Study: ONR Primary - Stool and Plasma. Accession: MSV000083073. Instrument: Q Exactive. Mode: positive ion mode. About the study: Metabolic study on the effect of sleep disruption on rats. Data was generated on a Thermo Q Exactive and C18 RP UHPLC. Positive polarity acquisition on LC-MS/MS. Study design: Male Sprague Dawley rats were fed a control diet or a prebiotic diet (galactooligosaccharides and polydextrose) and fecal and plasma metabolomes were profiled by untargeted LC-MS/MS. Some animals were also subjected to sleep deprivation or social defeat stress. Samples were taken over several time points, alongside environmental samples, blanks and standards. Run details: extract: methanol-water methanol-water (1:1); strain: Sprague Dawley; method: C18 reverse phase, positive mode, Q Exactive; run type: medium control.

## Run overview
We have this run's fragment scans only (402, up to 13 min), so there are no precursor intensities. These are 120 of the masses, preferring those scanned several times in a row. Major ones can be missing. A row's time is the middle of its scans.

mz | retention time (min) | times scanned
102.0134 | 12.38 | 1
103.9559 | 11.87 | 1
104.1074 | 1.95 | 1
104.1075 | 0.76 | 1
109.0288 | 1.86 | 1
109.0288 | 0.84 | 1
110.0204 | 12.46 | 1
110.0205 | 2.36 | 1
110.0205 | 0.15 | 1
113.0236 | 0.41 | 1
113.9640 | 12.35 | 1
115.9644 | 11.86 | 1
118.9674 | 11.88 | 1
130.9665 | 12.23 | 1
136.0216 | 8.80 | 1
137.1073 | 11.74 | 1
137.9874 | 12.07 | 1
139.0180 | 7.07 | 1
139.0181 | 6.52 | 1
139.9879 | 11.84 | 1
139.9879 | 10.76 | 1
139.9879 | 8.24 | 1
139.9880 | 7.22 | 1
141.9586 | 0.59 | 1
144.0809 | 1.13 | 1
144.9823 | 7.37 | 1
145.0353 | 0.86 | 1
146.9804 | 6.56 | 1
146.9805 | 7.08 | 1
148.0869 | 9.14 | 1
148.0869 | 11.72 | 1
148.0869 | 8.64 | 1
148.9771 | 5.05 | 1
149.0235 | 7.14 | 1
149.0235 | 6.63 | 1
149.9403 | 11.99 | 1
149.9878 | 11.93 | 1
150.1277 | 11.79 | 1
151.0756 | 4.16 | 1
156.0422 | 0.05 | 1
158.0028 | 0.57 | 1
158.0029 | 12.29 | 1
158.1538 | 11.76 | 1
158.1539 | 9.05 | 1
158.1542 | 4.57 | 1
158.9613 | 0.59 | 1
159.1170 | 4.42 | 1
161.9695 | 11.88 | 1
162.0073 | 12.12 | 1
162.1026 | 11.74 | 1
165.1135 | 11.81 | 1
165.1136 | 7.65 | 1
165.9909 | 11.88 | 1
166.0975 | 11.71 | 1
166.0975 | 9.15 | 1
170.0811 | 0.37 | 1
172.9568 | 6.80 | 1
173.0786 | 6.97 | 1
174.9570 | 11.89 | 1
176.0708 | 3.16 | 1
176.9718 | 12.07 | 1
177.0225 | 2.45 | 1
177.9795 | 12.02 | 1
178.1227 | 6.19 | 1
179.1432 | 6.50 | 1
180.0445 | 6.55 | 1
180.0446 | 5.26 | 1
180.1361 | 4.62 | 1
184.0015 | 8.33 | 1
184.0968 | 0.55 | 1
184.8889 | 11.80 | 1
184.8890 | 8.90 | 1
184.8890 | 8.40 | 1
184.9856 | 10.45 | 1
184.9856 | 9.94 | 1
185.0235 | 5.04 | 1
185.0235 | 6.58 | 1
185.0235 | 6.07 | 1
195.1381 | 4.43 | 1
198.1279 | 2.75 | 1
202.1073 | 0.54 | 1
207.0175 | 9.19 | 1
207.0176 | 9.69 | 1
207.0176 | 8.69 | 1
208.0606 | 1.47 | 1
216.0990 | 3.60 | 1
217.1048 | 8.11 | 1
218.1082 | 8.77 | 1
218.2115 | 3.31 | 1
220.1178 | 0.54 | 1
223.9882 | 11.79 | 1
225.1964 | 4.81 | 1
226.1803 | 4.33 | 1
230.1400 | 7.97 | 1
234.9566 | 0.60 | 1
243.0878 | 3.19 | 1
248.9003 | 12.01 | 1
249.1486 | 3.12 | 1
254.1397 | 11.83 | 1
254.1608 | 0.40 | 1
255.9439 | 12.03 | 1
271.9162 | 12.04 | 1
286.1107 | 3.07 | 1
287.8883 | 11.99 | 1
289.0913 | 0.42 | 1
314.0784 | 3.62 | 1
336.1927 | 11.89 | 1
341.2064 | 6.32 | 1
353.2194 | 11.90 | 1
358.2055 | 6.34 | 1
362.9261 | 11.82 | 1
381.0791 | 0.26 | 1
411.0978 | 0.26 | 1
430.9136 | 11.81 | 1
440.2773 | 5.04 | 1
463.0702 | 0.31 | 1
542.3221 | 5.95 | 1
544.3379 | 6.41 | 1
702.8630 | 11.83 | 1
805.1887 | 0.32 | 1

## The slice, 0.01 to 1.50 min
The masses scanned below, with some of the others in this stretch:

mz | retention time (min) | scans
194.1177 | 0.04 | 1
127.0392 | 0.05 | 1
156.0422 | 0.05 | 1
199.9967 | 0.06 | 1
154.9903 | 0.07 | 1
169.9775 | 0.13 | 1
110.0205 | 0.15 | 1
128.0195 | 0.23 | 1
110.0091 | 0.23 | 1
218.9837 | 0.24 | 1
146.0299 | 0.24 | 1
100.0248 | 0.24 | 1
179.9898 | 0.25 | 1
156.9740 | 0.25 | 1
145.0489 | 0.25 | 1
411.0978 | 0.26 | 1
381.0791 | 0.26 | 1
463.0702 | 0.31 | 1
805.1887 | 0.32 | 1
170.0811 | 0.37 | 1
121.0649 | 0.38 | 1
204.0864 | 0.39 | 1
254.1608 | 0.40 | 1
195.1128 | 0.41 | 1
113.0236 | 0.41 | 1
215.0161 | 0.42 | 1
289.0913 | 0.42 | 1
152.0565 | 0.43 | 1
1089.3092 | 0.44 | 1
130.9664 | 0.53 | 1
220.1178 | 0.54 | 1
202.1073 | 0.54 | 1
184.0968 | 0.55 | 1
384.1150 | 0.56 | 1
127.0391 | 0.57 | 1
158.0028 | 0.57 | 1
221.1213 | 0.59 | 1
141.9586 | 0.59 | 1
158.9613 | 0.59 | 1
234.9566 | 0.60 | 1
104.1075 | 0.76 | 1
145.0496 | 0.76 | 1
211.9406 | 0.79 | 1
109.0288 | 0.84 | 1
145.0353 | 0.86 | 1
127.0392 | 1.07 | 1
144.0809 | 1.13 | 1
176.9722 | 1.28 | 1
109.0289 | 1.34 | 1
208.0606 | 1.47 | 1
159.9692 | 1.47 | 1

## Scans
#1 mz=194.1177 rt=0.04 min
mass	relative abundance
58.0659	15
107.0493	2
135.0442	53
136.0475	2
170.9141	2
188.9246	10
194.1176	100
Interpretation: Tentatively (4-carboxyphenyl)methyl-trimethylazanium, C[N+](C)(C)Cc1ccc(C(=O)O)cc1 or a related isomer (C11H16NO2, [M]+). Confidence 0.51. Class: Benzene and substituted derivatives.
Ranked candidates for C11H16NO2 [M]+:
(4-carboxyphenyl)methyl-trimethylazanium, C[N+](C)(C)Cc1ccc(C(=O)O)cc1: 0.39
(3-carboxyphenyl)methyl-trimethylazanium, C[N+](C)(C)Cc1cccc(C(=O)O)c1: 0.03
something else: 0.58
Peaks:
194.1176: C11H16NO2+ precursor
135.0442: C8H7O2+ (C3H9N lost)
58.0659: C3H8N+ (C8H8O2 lost)

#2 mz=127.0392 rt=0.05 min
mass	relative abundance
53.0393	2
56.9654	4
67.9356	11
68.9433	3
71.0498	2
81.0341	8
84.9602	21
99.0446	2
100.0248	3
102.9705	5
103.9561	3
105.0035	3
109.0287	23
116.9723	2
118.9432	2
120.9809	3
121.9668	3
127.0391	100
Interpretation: Best ion formula, uncertain: C6H7O3+. This ion alone may not settle the call.

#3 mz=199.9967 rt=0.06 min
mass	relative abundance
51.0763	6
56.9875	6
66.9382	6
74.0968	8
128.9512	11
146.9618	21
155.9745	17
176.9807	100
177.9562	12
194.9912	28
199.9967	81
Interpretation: Reads as inorganic or metal-containing ion. Confidence 0.80.

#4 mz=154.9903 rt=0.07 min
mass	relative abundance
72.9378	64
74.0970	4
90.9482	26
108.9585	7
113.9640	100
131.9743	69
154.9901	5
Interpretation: Reads as inorganic or metal-containing ion. Confidence 0.80.

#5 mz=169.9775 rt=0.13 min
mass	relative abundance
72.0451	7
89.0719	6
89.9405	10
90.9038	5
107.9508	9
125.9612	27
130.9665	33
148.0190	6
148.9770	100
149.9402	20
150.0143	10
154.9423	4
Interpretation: Reads as inorganic or metal-containing ion. Confidence 0.80.

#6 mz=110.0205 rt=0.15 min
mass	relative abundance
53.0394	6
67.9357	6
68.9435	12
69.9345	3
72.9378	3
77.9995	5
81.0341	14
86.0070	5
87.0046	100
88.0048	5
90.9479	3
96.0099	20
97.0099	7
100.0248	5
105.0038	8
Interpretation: Reads as inorganic or metal-containing ion. This scan alone may not settle the call. Confidence 0.90.

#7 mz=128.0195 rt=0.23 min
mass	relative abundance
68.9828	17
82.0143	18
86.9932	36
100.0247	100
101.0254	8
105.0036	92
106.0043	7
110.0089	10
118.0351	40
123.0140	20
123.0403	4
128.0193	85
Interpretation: Probably not a sample metabolite as such: magnesium adduct ion, MgC3H6NO3+. Confidence 0.73.

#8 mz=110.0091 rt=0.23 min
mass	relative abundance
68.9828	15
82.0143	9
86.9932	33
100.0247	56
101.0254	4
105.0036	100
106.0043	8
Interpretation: Probably not a sample metabolite as such: magnesium adduct ion, MgC3H4NO2+. Confidence 0.96.

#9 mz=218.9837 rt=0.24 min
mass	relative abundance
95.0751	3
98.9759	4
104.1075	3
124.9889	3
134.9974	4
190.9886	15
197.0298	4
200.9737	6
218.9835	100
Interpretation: Reads as inorganic or metal-containing ion. This scan alone may not settle the call. Confidence 0.78.

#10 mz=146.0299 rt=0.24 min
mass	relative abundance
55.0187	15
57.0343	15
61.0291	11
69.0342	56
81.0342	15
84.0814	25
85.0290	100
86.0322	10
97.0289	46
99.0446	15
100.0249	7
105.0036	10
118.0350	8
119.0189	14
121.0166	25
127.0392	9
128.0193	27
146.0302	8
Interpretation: Probably not a sample metabolite as such: magnesium adduct ion, MgC3H8NO4+. This scan alone may not settle the call. Confidence 0.94.

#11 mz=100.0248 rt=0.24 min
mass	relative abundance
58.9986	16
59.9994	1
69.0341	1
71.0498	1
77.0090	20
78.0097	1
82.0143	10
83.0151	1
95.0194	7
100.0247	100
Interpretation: Probably not a sample metabolite as such: magnesium adduct ion, MgC2H6NO2+. Confidence 0.88.

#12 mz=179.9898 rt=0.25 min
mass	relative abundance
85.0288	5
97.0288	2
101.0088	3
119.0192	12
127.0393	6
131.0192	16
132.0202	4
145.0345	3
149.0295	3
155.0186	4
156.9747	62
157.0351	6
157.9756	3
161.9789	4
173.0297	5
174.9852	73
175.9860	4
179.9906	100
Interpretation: Reads as inorganic or metal-containing ion. This scan alone may not settle the call. Confidence 0.65.

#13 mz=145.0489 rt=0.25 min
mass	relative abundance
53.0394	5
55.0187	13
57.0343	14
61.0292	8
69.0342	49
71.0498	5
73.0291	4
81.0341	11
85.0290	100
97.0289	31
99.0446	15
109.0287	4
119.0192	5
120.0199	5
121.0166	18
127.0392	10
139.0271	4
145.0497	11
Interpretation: Composition C6H9O4+; not identified further. Confidence 1.00.
Peaks:
145.0497: C6H9O4+ precursor
127.0392: C6H7O3+ (H2O lost)
99.0446: C5H7O2+ (CH2O2 lost)
97.0289: C5H5O2+ (CH4O2 lost)
85.0290: C4H5O2+ (C2H4O2 lost)
81.0341: C5H5O+ (CH2O2 + H2O lost)
73.0291: C3H5O2+ (C3H4O2 lost)
71.0498: C4H7O+ (C2H2O3 lost)
69.0342: C4H5O+ (C2H4O3 lost)
61.0292: C2H5O2+ (C4H4O2 lost)
57.0343: C3H5O+ (C3H4O3 lost)
55.0187: C3H3O+ (C3H6O3 lost)
53.0394: C4H5+ (C2H4O4 lost)

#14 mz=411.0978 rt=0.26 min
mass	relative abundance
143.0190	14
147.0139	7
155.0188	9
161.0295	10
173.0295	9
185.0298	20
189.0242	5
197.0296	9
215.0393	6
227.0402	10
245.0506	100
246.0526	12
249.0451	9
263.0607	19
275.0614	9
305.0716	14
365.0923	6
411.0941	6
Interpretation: Formula candidates: C16H19N4O7S+ 0.18. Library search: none.

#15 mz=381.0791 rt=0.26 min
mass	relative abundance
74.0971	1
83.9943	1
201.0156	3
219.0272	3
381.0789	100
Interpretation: Composition C15H18NaO10+; not identified further. Confidence 0.93.
Peaks:
381.0789: C15H18NaO10+ precursor
219.0272: C9H8NaO5+ (C6H10O5 lost)
201.0156: C9H6NaO4+ (C6H12O6 lost)

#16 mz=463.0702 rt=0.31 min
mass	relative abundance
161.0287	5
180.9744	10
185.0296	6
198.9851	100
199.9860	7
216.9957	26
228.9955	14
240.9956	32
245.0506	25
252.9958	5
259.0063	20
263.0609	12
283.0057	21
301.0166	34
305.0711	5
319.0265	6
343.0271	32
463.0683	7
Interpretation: Mass differences fit C6H10O5 to 301.0166. Formula candidates: C15H20NaO15+ 0.20. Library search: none.

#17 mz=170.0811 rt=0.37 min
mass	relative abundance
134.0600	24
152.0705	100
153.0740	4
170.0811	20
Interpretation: Likely pyridoxine, Cc1ncc(CO)c(CO)c1O (C8H11NO3, [M+H]+). Confidence 0.80.
Ranked candidates for C8H11NO3 [M+H]+:
pyridoxine, Cc1ncc(CO)c(CO)c1O: 0.80
something else: 0.20
Peaks:
170.0811: C8H12NO3+ precursor
152.0705: C8H10NO2+ (H2O lost)
134.0600: C8H8NO+ (2 H2O lost)

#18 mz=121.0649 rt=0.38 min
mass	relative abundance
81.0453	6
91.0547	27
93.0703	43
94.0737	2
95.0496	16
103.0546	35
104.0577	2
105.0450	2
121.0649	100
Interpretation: Composition C8H9O+; not identified further. May be an in-source fragment. Confidence 1.00.
Peaks:
121.0649: C8H9O+ precursor
103.0546: C8H7+ (H2O lost)
95.0496: C6H7O+ (C2H2 lost)
93.0703: C7H9+ (CO lost)
91.0547: C7H7+ (CH2O lost)

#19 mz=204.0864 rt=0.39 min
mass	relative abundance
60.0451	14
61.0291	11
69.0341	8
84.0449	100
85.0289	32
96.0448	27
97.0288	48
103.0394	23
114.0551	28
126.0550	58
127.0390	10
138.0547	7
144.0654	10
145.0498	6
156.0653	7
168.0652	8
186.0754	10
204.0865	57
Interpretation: Composition C8H14NO5+; not identified further. Confidence 1.00. Class: Organooxygen compounds.
Peaks:
204.0865: C8H14NO5+ precursor
168.0652: C8H10NO3+ (2 H2O lost)
156.0653: C7H10NO3+ (CH4O2 lost)
145.0498: C6H9O4+ (C2H5NO lost)
144.0654: C6H10NO3+ (C2H4O2 lost)
138.0547: C7H8NO2+
127.0390: C6H7O3+ (C2H7NO2 lost)
126.0550: C6H8NO2+ (C2H6O3 lost)
114.0551: C5H8NO2+ (C3H6O3 lost)
103.0394: C4H7O3+ (C4H7NO2 lost)
97.0288: C5H5O2+ (C3H9NO3 lost)
96.0448: C5H6NO+ (C3H8O4 lost)
85.0289: C4H5O2+ (C4H9NO3 lost)
84.0449: C4H6NO+ (C4H8O4 lost)
69.0341: C4H5O+ (C4H9NO4 lost)
61.0291: C2H5O2+ (C6H9NO3 lost)
60.0451: C2H6NO+ (C6H8O4 lost)

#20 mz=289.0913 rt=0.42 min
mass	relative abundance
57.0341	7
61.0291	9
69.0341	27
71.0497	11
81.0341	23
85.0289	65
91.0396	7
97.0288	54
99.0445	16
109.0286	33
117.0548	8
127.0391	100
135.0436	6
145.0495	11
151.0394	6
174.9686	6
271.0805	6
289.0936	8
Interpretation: Composition C12H17O8+; not identified further. Confidence 1.00.
Peaks:
289.0936: C12H17O8+ precursor
151.0394: C8H7O3+ (C4H10O5 lost)
145.0495: C6H9O4+ (C6H8O4 lost)
135.0436: C8H7O2+ (C4H10O6 lost)
127.0391: C6H7O3+ (C6H10O5 lost)
117.0548: C5H9O3+ (C7H8O5 lost)
109.0286: C6H5O2+ (C6H12O6 lost)
99.0445: C5H7O2+ (C7H10O6 lost)
97.0288: C5H5O2+ (C7H12O6 lost)
91.0396: C3H7O3+ (C9H10O5 lost)
85.0289: C4H5O2+
81.0341: C5H5O+
71.0497: C4H7O+
69.0341: C4H5O+
61.0291: C2H5O2+
57.0341: C3H5O+

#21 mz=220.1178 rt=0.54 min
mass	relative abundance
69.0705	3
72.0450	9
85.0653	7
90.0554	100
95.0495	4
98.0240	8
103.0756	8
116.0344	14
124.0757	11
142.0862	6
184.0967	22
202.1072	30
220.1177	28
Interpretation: Level 2: pantothenic acid | C9H17NO5 | [M+H]+ | CC(C)(CO)C(O)C(=O)NCCC(=O)O Stereochemistry is not determined.
Peaks:
220.1177: C9H18NO5+ precursor
202.1072: C9H16NO4+ (H2O lost)
184.0967: C9H14NO3+ (2 H2O lost)
142.0862: C7H12NO2+ (C2H6O3 lost)
124.0757: C7H10NO+
116.0344: C4H6NO3+ (piece *C(=O)NCCC(=O)O)
103.0756: C5H11O2+ (piece *C(O)C(C)(C)CO)
98.0240: C4H4NO2+
95.0495: C6H7O+
90.0554: C3H8NO2+ (C6H10O3 lost)
85.0653: C5H9O+ (C4H9NO4 lost)
72.0450: C3H6NO+ (C6H12O4 lost)
69.0705: C5H9+ (C4H9NO5 lost)

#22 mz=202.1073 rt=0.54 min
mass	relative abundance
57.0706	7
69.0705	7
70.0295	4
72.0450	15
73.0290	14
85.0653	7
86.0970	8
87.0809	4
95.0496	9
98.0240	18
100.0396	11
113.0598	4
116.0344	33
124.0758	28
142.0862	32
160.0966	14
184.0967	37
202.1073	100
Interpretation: Appears at about the same time as scan 21, and together they fit one molecule, C9H17NO5, as [M+H]+ there and [M+H-H2O]+ here. That would make the ion C9H16NO4+.
Peaks:
202.1073: C9H16NO4+ precursor
184.0967: C9H14NO3+ (H2O lost)
160.0966: C7H14NO3+ (C2H2O lost)
142.0862: C7H12NO2+ (C2H4O2 lost)
124.0758: C7H10NO+ (C2H6O3 lost)
116.0344: C4H6NO3+ (C5H10O lost)
113.0598: C6H9O2+ (C3H7NO2 lost)
100.0396: C4H6NO2+ (C5H10O2 lost)
98.0240: C4H4NO2+ (C5H12O2 lost)
95.0496: C6H7O+ (C3H9NO3 lost)
87.0809: C5H11O+ (C4H5NO3 lost)
86.0970: C5H12N+ (C4H4O4 lost)
85.0653: C5H9O+ (C4H7NO3 lost)
73.0290: C3H5O2+ (C6H11NO2 lost)
72.0450: C3H6NO+ (C6H10O3 lost)
70.0295: C3H4NO+ (C6H12O3 lost)
69.0705: C5H9+ (C4H7NO4 lost)
57.0706: C4H9+ (C5H7NO4 lost)

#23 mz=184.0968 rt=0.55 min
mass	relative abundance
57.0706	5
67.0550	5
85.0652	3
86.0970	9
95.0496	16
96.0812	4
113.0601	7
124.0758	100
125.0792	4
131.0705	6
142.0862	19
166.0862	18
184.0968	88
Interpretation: Elutes with scan 21, and together they fit one molecule, C9H17NO5, as [M+H]+ there and [M+H-2H2O]+ here. So this ion is probably C9H14NO3+.
Peaks:
184.0968: C9H14NO3+ precursor
166.0862: C9H12NO2+ (H2O lost)
142.0862: C7H12NO2+ (C2H2O lost)
131.0705: C6H11O3+ (C3H3N lost)
124.0758: C7H10NO+ (C2H4O2 lost)
113.0601: C6H9O2+ (C3H5NO lost)
96.0812: C6H10N+ (C3H4O3 lost)
95.0496: C6H7O+ (C3H7NO2 lost)
86.0970: C5H12N+ (C4H2O3 lost)
67.0550: C5H7+ (C4H7NO3 lost)
57.0706: C4H9+ (C5H5NO3 lost)

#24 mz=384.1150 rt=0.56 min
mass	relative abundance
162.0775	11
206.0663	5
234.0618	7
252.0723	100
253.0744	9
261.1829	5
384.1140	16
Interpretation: [M+H]+ of C14H17N5O8: S-N6-succinyladenosine, O=C(O)CC(Nc1ncnc2c1ncn2C1OC(CO)C(O)C1O)C(=O)O. Confidence 0.92. Class: Purine nucleosides.
Ranked candidates for C14H17N5O8 [M+H]+:
S-N6-succinyladenosine, O=C(O)CC(Nc1ncnc2c1ncn2C1OC(CO)C(O)C1O)C(=O)O: 0.92
something else: 0.08
Peaks:
384.1140: C14H18N5O8+ precursor
206.0663: C7H12NO6+ (C7H6N4O2 lost)
162.0775: C7H8N5+

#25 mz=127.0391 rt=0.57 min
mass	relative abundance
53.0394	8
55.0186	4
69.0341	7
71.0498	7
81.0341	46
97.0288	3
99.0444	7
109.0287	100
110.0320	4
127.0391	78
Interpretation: Composition C6H7O3+; not identified further. Confidence 1.00.
Peaks:
127.0391: C6H7O3+ precursor
109.0287: C6H5O2+ (H2O lost)
99.0444: C5H7O2+ (CO lost)
81.0341: C5H5O+ (CH2O2 lost)
71.0498: C4H7O+ (C2O2 lost)
69.0341: C4H5O+ (C2H2O2 lost)
53.0394: C4H5+ (C2H2O3 lost)

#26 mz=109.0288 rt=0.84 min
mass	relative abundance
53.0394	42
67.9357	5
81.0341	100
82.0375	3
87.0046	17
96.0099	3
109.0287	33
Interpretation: Composition C6H5O2+; not identified further. Confidence 1.00.
Ranked candidates:
1,4-benzoquinone, O=C1C=CC(=O)C=C1 as [M+H]+: 0.27
5-Hydroxymethyl-2-furancarboxaldehyde, O=Cc1ccc(CO)o1 as [M+H-H2O]+: 0.10
1,2-Benzoquinone, O=C1C=CC=CC1=O as [M+H]+: 0.06
something else: 0.57
Peaks:
109.0287: C6H5O2+ precursor
81.0341: C5H5O+ (CO lost)
53.0394: C4H5+ (C2O2 lost)

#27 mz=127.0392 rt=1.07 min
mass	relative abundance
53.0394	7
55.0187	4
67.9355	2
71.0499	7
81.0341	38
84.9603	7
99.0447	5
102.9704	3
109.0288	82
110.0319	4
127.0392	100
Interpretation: Composition C6H7O3+; not identified further. Confidence 1.00.
Peaks:
127.0392: C6H7O3+ precursor
109.0288: C6H5O2+ (H2O lost)
99.0447: C5H7O2+ (CO lost)
81.0341: C5H5O+ (CH2O2 lost)
71.0499: C4H7O+ (C2O2 lost)
55.0187: C3H3O+ (C3H4O2 lost)
53.0394: C4H5+ (C2H2O3 lost)

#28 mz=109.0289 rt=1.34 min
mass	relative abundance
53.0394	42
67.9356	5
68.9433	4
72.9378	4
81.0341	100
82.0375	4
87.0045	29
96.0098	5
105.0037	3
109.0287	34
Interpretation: Composition C6H5O2+; not identified further. Confidence 1.00.
Ranked candidates:
1,4-benzoquinone, O=C1C=CC(=O)C=C1 as [M+H]+: 0.27
5-Hydroxymethyl-2-furancarboxaldehyde, O=Cc1ccc(CO)o1 as [M+H-H2O]+: 0.10
1,2-Benzoquinone, O=C1C=CC=CC1=O as [M+H]+: 0.06
something else: 0.57
Peaks:
109.0287: C6H5O2+ precursor
81.0341: C5H5O+ (CO lost)
53.0394: C4H5+ (C2O2 lost)

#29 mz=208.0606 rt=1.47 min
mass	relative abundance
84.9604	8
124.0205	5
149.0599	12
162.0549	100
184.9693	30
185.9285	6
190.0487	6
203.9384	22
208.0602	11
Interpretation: Likely formula C10H9NO4 ([M+H]+, ion C10H10NO4+). Confidence 0.93.
Peaks:
208.0602: C10H10NO4+ precursor
162.0549: C9H8NO2+ (CH2O2 lost)
149.0599: C9H9O2+ (CHNO2 lost)

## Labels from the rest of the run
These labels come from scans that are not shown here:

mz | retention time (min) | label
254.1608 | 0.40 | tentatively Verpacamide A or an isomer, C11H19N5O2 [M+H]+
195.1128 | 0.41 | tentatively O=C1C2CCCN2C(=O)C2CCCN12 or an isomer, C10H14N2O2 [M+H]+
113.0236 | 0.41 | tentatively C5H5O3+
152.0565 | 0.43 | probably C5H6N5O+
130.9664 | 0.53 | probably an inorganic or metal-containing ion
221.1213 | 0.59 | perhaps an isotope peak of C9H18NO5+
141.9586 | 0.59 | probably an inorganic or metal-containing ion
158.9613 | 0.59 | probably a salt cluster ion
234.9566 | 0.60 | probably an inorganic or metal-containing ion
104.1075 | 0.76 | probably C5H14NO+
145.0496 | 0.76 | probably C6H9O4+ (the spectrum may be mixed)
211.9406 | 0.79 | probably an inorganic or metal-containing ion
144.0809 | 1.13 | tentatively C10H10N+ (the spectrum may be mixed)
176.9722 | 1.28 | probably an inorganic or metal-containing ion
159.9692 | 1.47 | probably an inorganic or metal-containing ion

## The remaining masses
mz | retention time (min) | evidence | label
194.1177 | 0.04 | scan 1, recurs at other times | tentatively (4-carboxyphenyl)methyl-trimethylazanium or an isomer, C11H16NO2 [M]+, usually a lab contaminant (perhaps background, or a peak's tail)
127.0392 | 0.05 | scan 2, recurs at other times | tentatively C6H7O3+ (perhaps background, or a peak's tail)
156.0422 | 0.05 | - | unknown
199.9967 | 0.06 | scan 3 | probably an inorganic or metal-containing ion
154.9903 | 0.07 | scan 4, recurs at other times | probably an inorganic or metal-containing ion (perhaps background, or a peak's tail)
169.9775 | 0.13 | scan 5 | probably an inorganic or metal-containing ion
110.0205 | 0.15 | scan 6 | probably an inorganic or metal-containing ion
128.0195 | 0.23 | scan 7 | probably a magnesium adduct ion
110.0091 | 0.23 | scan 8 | probably a magnesium adduct ion
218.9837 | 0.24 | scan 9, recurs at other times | probably an inorganic or metal-containing ion (perhaps background, or a peak's tail)
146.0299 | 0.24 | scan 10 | probably a magnesium adduct ion
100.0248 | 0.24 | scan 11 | probably a magnesium adduct ion
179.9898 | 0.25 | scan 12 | probably an inorganic or metal-containing ion
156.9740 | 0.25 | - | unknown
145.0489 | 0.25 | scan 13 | C6H9O4+
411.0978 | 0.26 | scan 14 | unknown
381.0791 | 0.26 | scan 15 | C15H18NaO10+
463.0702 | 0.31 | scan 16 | unknown
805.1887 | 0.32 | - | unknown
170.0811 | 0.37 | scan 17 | likely pyridoxine, C8H11NO3 [M+H]+
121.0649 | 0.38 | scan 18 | C8H9O+
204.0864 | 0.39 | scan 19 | C8H14NO5+
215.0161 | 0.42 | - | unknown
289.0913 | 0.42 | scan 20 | C12H17O8+
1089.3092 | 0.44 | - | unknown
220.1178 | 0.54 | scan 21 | putatively pantothenic acid, C9H17NO5 [M+H]+
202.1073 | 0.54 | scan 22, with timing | probably [M+H-H2O]+ of the molecule that gives 220.1178 (putatively pantothenic acid)
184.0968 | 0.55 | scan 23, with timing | probably [M+H-2H2O]+ of the molecule that gives 220.1178 (putatively pantothenic acid)
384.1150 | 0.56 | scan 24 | S-N6-succinyladenosine, C14H17N5O8 [M+H]+
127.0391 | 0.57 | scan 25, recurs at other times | C6H7O3+ (perhaps background, or a peak's tail)
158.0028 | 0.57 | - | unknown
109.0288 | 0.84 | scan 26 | C6H5O2+
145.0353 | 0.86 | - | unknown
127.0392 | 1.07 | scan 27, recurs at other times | C6H7O3+ (perhaps background, or a peak's tail)
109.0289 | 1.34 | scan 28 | C6H5O2+
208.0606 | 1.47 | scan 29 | probably C10H9NO4 [M+H]+

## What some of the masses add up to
- At 0.54 min, 3 masses probably come from one molecule, putatively pantothenic acid (C9H17NO5): 220.1178 [M+H]+, 202.1073 [M+H-H2O]+ and 184.0968 [M+H-2H2O]+.